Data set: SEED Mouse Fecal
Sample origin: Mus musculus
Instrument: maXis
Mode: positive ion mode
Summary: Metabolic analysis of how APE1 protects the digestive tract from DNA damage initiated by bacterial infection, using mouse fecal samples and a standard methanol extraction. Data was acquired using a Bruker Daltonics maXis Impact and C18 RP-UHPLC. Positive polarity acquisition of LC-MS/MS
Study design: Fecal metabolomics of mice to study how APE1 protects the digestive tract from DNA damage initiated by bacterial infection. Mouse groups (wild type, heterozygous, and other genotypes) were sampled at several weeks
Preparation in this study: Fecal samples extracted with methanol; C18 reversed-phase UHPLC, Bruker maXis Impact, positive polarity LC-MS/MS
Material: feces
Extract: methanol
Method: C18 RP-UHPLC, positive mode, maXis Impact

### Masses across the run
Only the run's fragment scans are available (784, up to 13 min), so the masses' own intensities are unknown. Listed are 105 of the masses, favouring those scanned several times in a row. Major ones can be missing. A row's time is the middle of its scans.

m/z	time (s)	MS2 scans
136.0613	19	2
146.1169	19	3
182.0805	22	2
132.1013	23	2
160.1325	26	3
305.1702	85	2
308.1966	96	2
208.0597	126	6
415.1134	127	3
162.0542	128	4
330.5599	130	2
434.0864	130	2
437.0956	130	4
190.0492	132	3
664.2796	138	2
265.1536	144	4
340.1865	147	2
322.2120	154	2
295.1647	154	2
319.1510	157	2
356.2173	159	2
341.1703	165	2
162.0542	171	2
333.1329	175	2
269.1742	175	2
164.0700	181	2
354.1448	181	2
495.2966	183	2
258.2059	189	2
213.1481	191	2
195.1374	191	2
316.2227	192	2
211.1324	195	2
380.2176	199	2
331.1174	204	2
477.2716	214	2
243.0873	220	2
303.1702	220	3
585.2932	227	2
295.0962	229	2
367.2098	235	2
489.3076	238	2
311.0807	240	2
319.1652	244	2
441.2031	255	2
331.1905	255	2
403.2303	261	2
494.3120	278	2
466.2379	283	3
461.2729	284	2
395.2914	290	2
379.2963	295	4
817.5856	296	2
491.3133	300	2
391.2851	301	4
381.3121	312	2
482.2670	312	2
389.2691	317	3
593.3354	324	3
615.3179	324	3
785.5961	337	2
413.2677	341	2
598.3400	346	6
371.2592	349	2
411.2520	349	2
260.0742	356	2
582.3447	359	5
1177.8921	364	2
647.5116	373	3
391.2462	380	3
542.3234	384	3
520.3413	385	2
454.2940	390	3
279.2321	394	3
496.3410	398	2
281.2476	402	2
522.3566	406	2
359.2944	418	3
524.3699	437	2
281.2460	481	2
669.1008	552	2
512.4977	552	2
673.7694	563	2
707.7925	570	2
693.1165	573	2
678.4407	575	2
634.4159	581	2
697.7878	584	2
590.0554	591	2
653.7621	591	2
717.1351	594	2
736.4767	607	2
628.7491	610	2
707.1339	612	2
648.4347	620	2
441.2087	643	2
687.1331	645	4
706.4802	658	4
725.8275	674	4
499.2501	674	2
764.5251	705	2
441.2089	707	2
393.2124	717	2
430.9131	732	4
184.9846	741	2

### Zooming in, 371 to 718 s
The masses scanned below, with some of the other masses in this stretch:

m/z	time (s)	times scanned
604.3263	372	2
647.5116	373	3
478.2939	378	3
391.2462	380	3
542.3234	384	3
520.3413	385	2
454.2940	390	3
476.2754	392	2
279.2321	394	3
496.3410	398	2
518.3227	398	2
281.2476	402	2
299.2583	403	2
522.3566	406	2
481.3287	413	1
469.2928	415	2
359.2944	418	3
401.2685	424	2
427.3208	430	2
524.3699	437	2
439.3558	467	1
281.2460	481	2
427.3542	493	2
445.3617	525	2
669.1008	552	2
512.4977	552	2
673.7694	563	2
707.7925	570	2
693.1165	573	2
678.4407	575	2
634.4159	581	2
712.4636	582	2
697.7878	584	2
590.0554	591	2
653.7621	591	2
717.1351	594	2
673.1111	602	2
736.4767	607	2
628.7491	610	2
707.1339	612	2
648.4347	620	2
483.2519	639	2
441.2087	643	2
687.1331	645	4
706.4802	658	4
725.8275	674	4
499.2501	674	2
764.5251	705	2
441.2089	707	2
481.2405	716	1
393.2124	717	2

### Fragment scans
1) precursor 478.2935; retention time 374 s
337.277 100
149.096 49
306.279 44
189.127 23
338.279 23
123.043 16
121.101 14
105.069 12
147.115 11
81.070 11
The ion is C23H45NO7P+. Confidence 0.96. Likely class: Glycerophospholipids.
Peak assignments:
- m/z 81.070 C6H9+
- m/z 105.069 C8H9+
- m/z 121.101 C9H13+
- m/z 123.043 C7H7O2+
- m/z 147.115 C11H15+
- m/z 149.096 C10H13O+
- m/z 189.127 C13H17O+
- m/z 306.279 C20H36NO+ (loss of C3H9O6P)

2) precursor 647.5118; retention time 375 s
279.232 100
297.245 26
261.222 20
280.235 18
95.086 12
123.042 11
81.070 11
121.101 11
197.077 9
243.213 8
Tentative composition C36H71O9+. This scan alone may not settle the call. Confidence 0.73.
Possible structures for C36H70O9 [M+H]+ (probability):
- 10% O=C(O)CCCCCCCC(O)C(O)CCCCCCCCOC(=O)CCCCCCCC(O)C(O)CCCCCCCCO
- 90% not listed
Peak assignments:
- m/z 81.070 C6H9+
- m/z 95.086 C7H11+
- m/z 121.101 C9H13+
- m/z 261.222 C18H29O+
- m/z 279.232 C18H31O2+

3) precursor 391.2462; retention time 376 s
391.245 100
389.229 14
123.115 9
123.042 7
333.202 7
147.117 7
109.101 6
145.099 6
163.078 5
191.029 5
Tentative composition C23H35O5+. This scan alone may not settle the call. Confidence 0.84.
Peak assignments:
- m/z 109.101 C8H13+
- m/z 123.042 C7H7O2+
- m/z 123.115 C9H15+
- m/z 147.117 C11H15+
- m/z 333.202 C20H29O4+ (loss of C3H6O)
- m/z 391.245 C23H35O5+ precursor

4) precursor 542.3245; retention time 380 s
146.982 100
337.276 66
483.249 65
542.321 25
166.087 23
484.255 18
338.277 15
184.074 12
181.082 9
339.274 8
Ion C26H50NNaO7P+, likely [M+Na]+ of C26H50NO7P; structure open. Confidence 0.94. Likely class: Glycerophospholipids.
Peak assignments:
- m/z 146.982 C2H5NaO4P+
- m/z 166.087 C9H12NO2+
- m/z 181.082 C8H14NaO3+
- m/z 483.249 C23H41NaO7P+ (loss of C3H9N)
- m/z 542.321 C26H50NNaO7P+ precursor

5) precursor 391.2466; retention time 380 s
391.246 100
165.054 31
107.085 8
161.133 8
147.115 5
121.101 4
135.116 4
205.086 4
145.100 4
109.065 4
Tentative composition C23H35O5+. This scan alone may not settle the call. Confidence 0.76.
Peak assignments:
- m/z 107.085 C8H11+
- m/z 109.065 C7H9O+
- m/z 121.101 C9H13+
- m/z 135.116 C10H15+
- m/z 145.100 C11H13+
- m/z 147.115 C11H15+
- m/z 161.133 C12H17+
- m/z 165.054 C9H9O3+
- m/z 205.086 C12H13O3+ (loss of C11H22O2)
- m/z 391.246 C23H35O5+ precursor

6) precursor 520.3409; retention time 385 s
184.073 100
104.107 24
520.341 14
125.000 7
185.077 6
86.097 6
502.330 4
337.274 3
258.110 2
Appears at about the same time as scan 4, and together they fit one molecule, C26H50NO7P, as [M+Na]+ there and [M+H]+ here. Lipid: LPC 18:2 (C26H50NO7P, [M+H]+).
Peak assignments:
- m/z 86.097 C5H12N+
- m/z 104.107 C5H14NO+
- m/z 125.000 C2H6O4P+
- m/z 184.073 C5H15NO4P+
- m/z 502.330 C26H49NO6P+ (loss of H2O)
- m/z 520.341 C26H51NO7P+ precursor

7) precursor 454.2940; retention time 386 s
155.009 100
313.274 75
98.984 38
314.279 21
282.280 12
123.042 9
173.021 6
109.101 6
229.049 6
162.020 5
LPE 16:0, C21H44NO7P, [M+H]+; lysophosphatidylethanolamine by its class-specific fragments.
Peak assignments:
- m/z 98.984 H4O4P+
- m/z 109.101 C8H13+
- m/z 123.042 C7H7O2+
- m/z 155.009 C3H8O5P+
- m/z 282.280 C18H36NO+ (loss of C3H9O6P)
- m/z 313.274 C19H37O3+ (loss of C2H8NO4P)

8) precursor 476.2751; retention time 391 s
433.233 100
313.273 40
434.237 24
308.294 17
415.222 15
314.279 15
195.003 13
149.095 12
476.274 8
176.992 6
Elutes with scan 7, and the two masses fit one molecule, C21H44NO7P, as [M+H]+ there and [M+Na]+ here. Level 3: C21H44NO7P | [M+Na]+ | LPE 16:0 or isomer.
Peak assignments:
- m/z 176.992 C3H7NaO5P+
- m/z 313.273 C19H37O3+ (loss of C2H7NNaO4P)
- m/z 415.222 C19H37NaO6P+ (loss of C2H7NO)
- m/z 433.233 C19H39NaO7P+ (loss of C2H5N)
- m/z 476.274 C21H44NNaO7P+ precursor

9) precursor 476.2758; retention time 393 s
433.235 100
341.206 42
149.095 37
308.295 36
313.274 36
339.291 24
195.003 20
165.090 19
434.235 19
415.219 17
Appears at about the same time as scan 7, and the two masses fit one molecule, C21H44NO7P, as [M+H]+ there and [M+Na]+ here. A weak lead: LPE 16:0, C21H44NO7P, [M+Na]+. Confidence 0.53.
Peak assignments:
- m/z 165.090 C10H13O2+
- m/z 195.003 C3H9NaO6P+
- m/z 313.274 C19H37O3+ (loss of C2H7NNaO4P)
- m/z 415.219 C19H37NaO6P+ (loss of C2H7NO)
- m/z 433.235 C19H39NaO7P+ (loss of C2H5N)

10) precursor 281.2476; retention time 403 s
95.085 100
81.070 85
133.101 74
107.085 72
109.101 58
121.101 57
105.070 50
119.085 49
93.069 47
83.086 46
A weak lead: FA 18:1;O, C18H34O3, [M+H-H2O]+. Confidence 0.56.
Peak assignments:
- m/z 81.070 C6H9+
- m/z 83.086 C6H11+ (loss of C12H22O2)
- m/z 93.069 C7H9+ (loss of C11H24O2)
- m/z 95.085 C7H11+ (loss of C11H22O2)
- m/z 105.070 C8H9+
- m/z 107.085 C8H11+ (loss of C10H22O2)
- m/z 109.101 C8H13+ (loss of C10H20O2)
- m/z 119.085 C9H11+
- m/z 121.101 C9H13+ (loss of C9H20O2)
- m/z 133.101 C10H13+

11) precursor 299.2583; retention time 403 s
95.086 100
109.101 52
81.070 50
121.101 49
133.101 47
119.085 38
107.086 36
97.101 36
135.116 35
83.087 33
Appears at about the same time as scan 10, and together they fit one molecule, C18H34O3, as [M+H-H2O]+ there and [M+H]+ here. A weak lead: FA 18:1;O, C18H34O3, [M+H]+. Confidence 0.51.
Peak assignments:
- m/z 81.070 C6H9+
- m/z 83.087 C6H11+
- m/z 95.086 C7H11+
- m/z 97.101 C7H13+
- m/z 107.086 C8H11+
- m/z 109.101 C8H13+ (loss of C10H22O3)
- m/z 119.085 C9H11+
- m/z 121.101 C9H13+
- m/z 133.101 C10H13+
- m/z 135.116 C10H15+

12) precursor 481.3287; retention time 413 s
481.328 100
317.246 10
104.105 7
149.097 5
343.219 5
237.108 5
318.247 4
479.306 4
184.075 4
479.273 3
By mass alone: 104.105 C5H14NO+. Possible markers: 104.105 (choline). Formula candidates: C26H45N2O6+, score 0.16. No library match.

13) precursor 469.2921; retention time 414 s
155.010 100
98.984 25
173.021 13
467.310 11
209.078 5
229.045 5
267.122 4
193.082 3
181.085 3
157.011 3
A weak lead: LPG O-16:1, C22H45O8P, [M+H]+. Confidence 0.67.
Peak assignments:
- m/z 98.984 H4O4P+
- m/z 155.010 C3H8O5P+
- m/z 173.021 C3H10O6P+
- m/z 229.045 C6H14O7P+

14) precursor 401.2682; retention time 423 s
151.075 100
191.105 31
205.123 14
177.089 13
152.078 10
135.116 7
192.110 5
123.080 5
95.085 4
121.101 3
Tentatively 11'-carboxy-gamma-tocotrienol, CC(=CCCC1(C)CCc2cc(O)c(C)c(C)c2O1)CCC=C(C)CCC(=O)O (C25H36O4, [M+H]+). Confidence 0.57.
Possible structures for C25H36O4 [M+H]+ (probability):
- 57% 11'-carboxy-gamma-tocotrienol, CC(=CCCC1(C)CCc2cc(O)c(C)c(C)c2O1)CCC=C(C)CCC(=O)O
- 43% not listed
Peak assignments:
- m/z 95.085 C7H11+
- m/z 123.080 C8H11O+
- m/z 135.116 C10H15+
- m/z 151.075 C9H11O2+
- m/z 177.089 C11H13O2+
- m/z 191.105 C12H15O2+
- m/z 205.123 C13H17O2+ (loss of C12H20O2)

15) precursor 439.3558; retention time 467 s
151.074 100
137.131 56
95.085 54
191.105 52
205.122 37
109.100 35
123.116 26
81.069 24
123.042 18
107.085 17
The ion is C30H47O2+. Confidence 1.00.
Possible structures for C30H48O3 [M+H-H2O]+ (probability):
- 20% Betulinic Acid, C=C(C)C1CCC2(C(=O)O)CCC3(C)C(CCC4C5(C)CCC(O)C(C)(C)C5CCC43C)C12
- 80% not listed
Peak assignments:
- m/z 81.069 C6H9+
- m/z 95.085 C7H11+
- m/z 107.085 C8H11+
- m/z 109.100 C8H13+
- m/z 123.116 C9H15+
- m/z 137.131 C10H17+
- m/z 151.074 C9H11O2+
- m/z 191.105 C12H15O2+
- m/z 205.122 C13H17O2+

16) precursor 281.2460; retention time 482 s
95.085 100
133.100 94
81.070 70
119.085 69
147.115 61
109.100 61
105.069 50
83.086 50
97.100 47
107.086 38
A weak lead: FA 18:1;O, C18H34O3, [M+H-H2O]+. Confidence 0.56.
Peak assignments:
- m/z 81.070 C6H9+
- m/z 83.086 C6H11+ (loss of C12H22O2)
- m/z 95.085 C7H11+ (loss of C11H22O2)
- m/z 97.100 C7H13+ (loss of C11H20O2)
- m/z 105.069 C8H9+
- m/z 107.086 C8H11+ (loss of C10H22O2)
- m/z 109.100 C8H13+ (loss of C10H20O2)
- m/z 119.085 C9H11+
- m/z 133.100 C10H13+

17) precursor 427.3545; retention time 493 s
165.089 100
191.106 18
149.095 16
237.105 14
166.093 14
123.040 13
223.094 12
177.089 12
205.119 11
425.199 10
Tentative composition C29H47O2+. Confidence 0.54.
Possible structures for C29H46O2 [M+H]+ (probability):
- 10% CC(C)=CCCC(C)=CCCC(C)CCCC1(C)CCc2c(C)c(O)c(C)c(C)c2O1
- 90% not listed
Peak assignments:
- m/z 149.095 C10H13O+
- m/z 165.089 C10H13O2+
- m/z 177.089 C11H13O2+
- m/z 191.106 C12H15O2+

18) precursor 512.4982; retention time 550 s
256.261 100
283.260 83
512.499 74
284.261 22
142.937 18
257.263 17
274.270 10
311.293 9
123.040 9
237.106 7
Tentative composition C32H66NO3+. This scan alone may not settle the call. Confidence 0.75.
Peak assignments:
- m/z 256.261 C16H34NO+
- m/z 283.260 C18H35O2+
- m/z 311.293 C20H39O2+
- m/z 512.499 C32H66NO3+ precursor

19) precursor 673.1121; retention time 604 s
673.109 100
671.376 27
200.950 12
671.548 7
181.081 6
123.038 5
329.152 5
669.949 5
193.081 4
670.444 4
Tentative composition C27H31KNaO16+. Another ion of the same compound would help confirm this.

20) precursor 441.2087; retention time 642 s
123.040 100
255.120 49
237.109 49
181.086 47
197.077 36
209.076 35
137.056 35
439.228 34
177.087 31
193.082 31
Tentative composition C20H34NaO9+. This scan alone may not settle the call. Confidence 0.66.
Peak assignments:
- m/z 123.040 C5H8NaO2+
- m/z 137.056 C6H10NaO2+
- m/z 177.087 C9H14NaO2+
- m/z 181.086 C10H13O3+
- m/z 193.082 C9H14NaO3+
- m/z 197.077 C8H14NaO4+
- m/z 209.076 C9H14NaO4+

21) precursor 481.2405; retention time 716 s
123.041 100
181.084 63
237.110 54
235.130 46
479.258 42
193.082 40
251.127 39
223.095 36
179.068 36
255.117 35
Tentative composition C23H38NaO9+. Another ion of the same compound would help confirm this. Confidence 0.61.
Peak assignments:
- m/z 123.041 C5H8NaO2+
- m/z 193.082 C9H14NaO3+

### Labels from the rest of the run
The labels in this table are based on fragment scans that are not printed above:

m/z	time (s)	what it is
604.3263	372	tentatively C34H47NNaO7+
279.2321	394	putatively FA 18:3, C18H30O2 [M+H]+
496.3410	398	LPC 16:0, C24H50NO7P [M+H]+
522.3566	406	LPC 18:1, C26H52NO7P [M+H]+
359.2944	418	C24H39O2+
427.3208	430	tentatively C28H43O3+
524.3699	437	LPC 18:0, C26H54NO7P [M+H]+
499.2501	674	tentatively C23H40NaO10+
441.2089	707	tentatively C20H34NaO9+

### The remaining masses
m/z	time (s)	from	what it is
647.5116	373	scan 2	tentatively C36H71O9+
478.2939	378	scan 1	C23H45NO7P+
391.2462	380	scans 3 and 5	tentatively C23H35O5+
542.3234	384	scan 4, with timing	probably [M+Na]+ of the molecule that gives 520.3413 (LPC 18:2)
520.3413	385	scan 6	LPC 18:2, C26H50NO7P [M+H]+
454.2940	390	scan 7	LPE 16:0, C21H44NO7P [M+H]+
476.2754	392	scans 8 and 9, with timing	probably [M+Na]+ of the molecule that gives 454.2940 (LPE 16:0)
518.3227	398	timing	probably [M+Na]+ of the molecule that gives 496.3410 (LPC 16:0)
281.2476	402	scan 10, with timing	probably [M+H-H2O]+ of the molecule that gives 299.2583 (tentatively FA 18:1;O)
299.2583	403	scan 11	tentatively FA 18:1;O, C18H34O3 [M+H]+
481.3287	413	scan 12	unassigned
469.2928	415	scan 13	tentatively LPG O-16:1, C22H45O8P [M+H]+
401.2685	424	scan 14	tentatively 11'-carboxy-gamma-tocotrienol, C25H36O4 [M+H]+
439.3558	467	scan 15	C30H47O2+
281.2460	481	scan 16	tentatively FA 18:1;O, C18H34O3 [M+H-H2O]+
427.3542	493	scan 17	tentatively C29H47O2+
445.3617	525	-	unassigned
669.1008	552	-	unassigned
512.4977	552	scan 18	tentatively C32H66NO3+
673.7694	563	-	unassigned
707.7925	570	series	probably a PEG-type polymer or detergent, one of a series 44.026 Da apart in neutral mass
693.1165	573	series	probably a PEG-type polymer or detergent, one of a series 44.026 Da apart in neutral mass
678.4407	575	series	probably a PEG-type polymer or detergent, one of a series 44.026 Da apart in neutral mass
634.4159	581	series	probably a PEG-type polymer or detergent, one of a series 44.026 Da apart in neutral mass
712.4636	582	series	probably a PEG-type polymer or detergent, one of a series 44.026 Da apart in neutral mass
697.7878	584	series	probably a PEG-type polymer or detergent, one of a series 44.026 Da apart in neutral mass
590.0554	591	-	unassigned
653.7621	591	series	probably a PEG-type polymer or detergent, one of a series 44.026 Da apart in neutral mass
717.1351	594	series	probably a PEG-type polymer or detergent, one of a series 44.026 Da apart in neutral mass
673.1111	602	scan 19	tentatively C27H31KNaO16+, in a PEG-type series, so probably a contaminant
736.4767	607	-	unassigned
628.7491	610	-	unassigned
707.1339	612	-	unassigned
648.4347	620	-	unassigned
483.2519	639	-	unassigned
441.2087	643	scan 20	tentatively C20H34NaO9+
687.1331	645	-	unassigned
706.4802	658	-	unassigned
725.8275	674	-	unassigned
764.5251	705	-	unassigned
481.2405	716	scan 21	tentatively C23H38NaO9+
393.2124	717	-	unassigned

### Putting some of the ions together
- At 385 s, 2 masses probably come from one molecule, LPC 18:2 (C26H50NO7P): 520.3413 [M+H]+ and 542.3234 [M+Na]+.
- At 390 s, 2 masses probably come from one molecule, LPE 16:0 (C21H44NO7P): 454.2940 [M+H]+ and 476.2754 [M+Na]+.
- At 398 s, 2 masses probably come from one molecule, LPC 16:0 (C24H50NO7P): 496.3410 [M+H]+ and 518.3227 [M+Na]+.
- At 403 s, 2 masses probably come from one molecule, tentatively FA 18:1;O (C18H34O3): 299.2583 [M+H]+ and 281.2476 [M+H-H2O]+.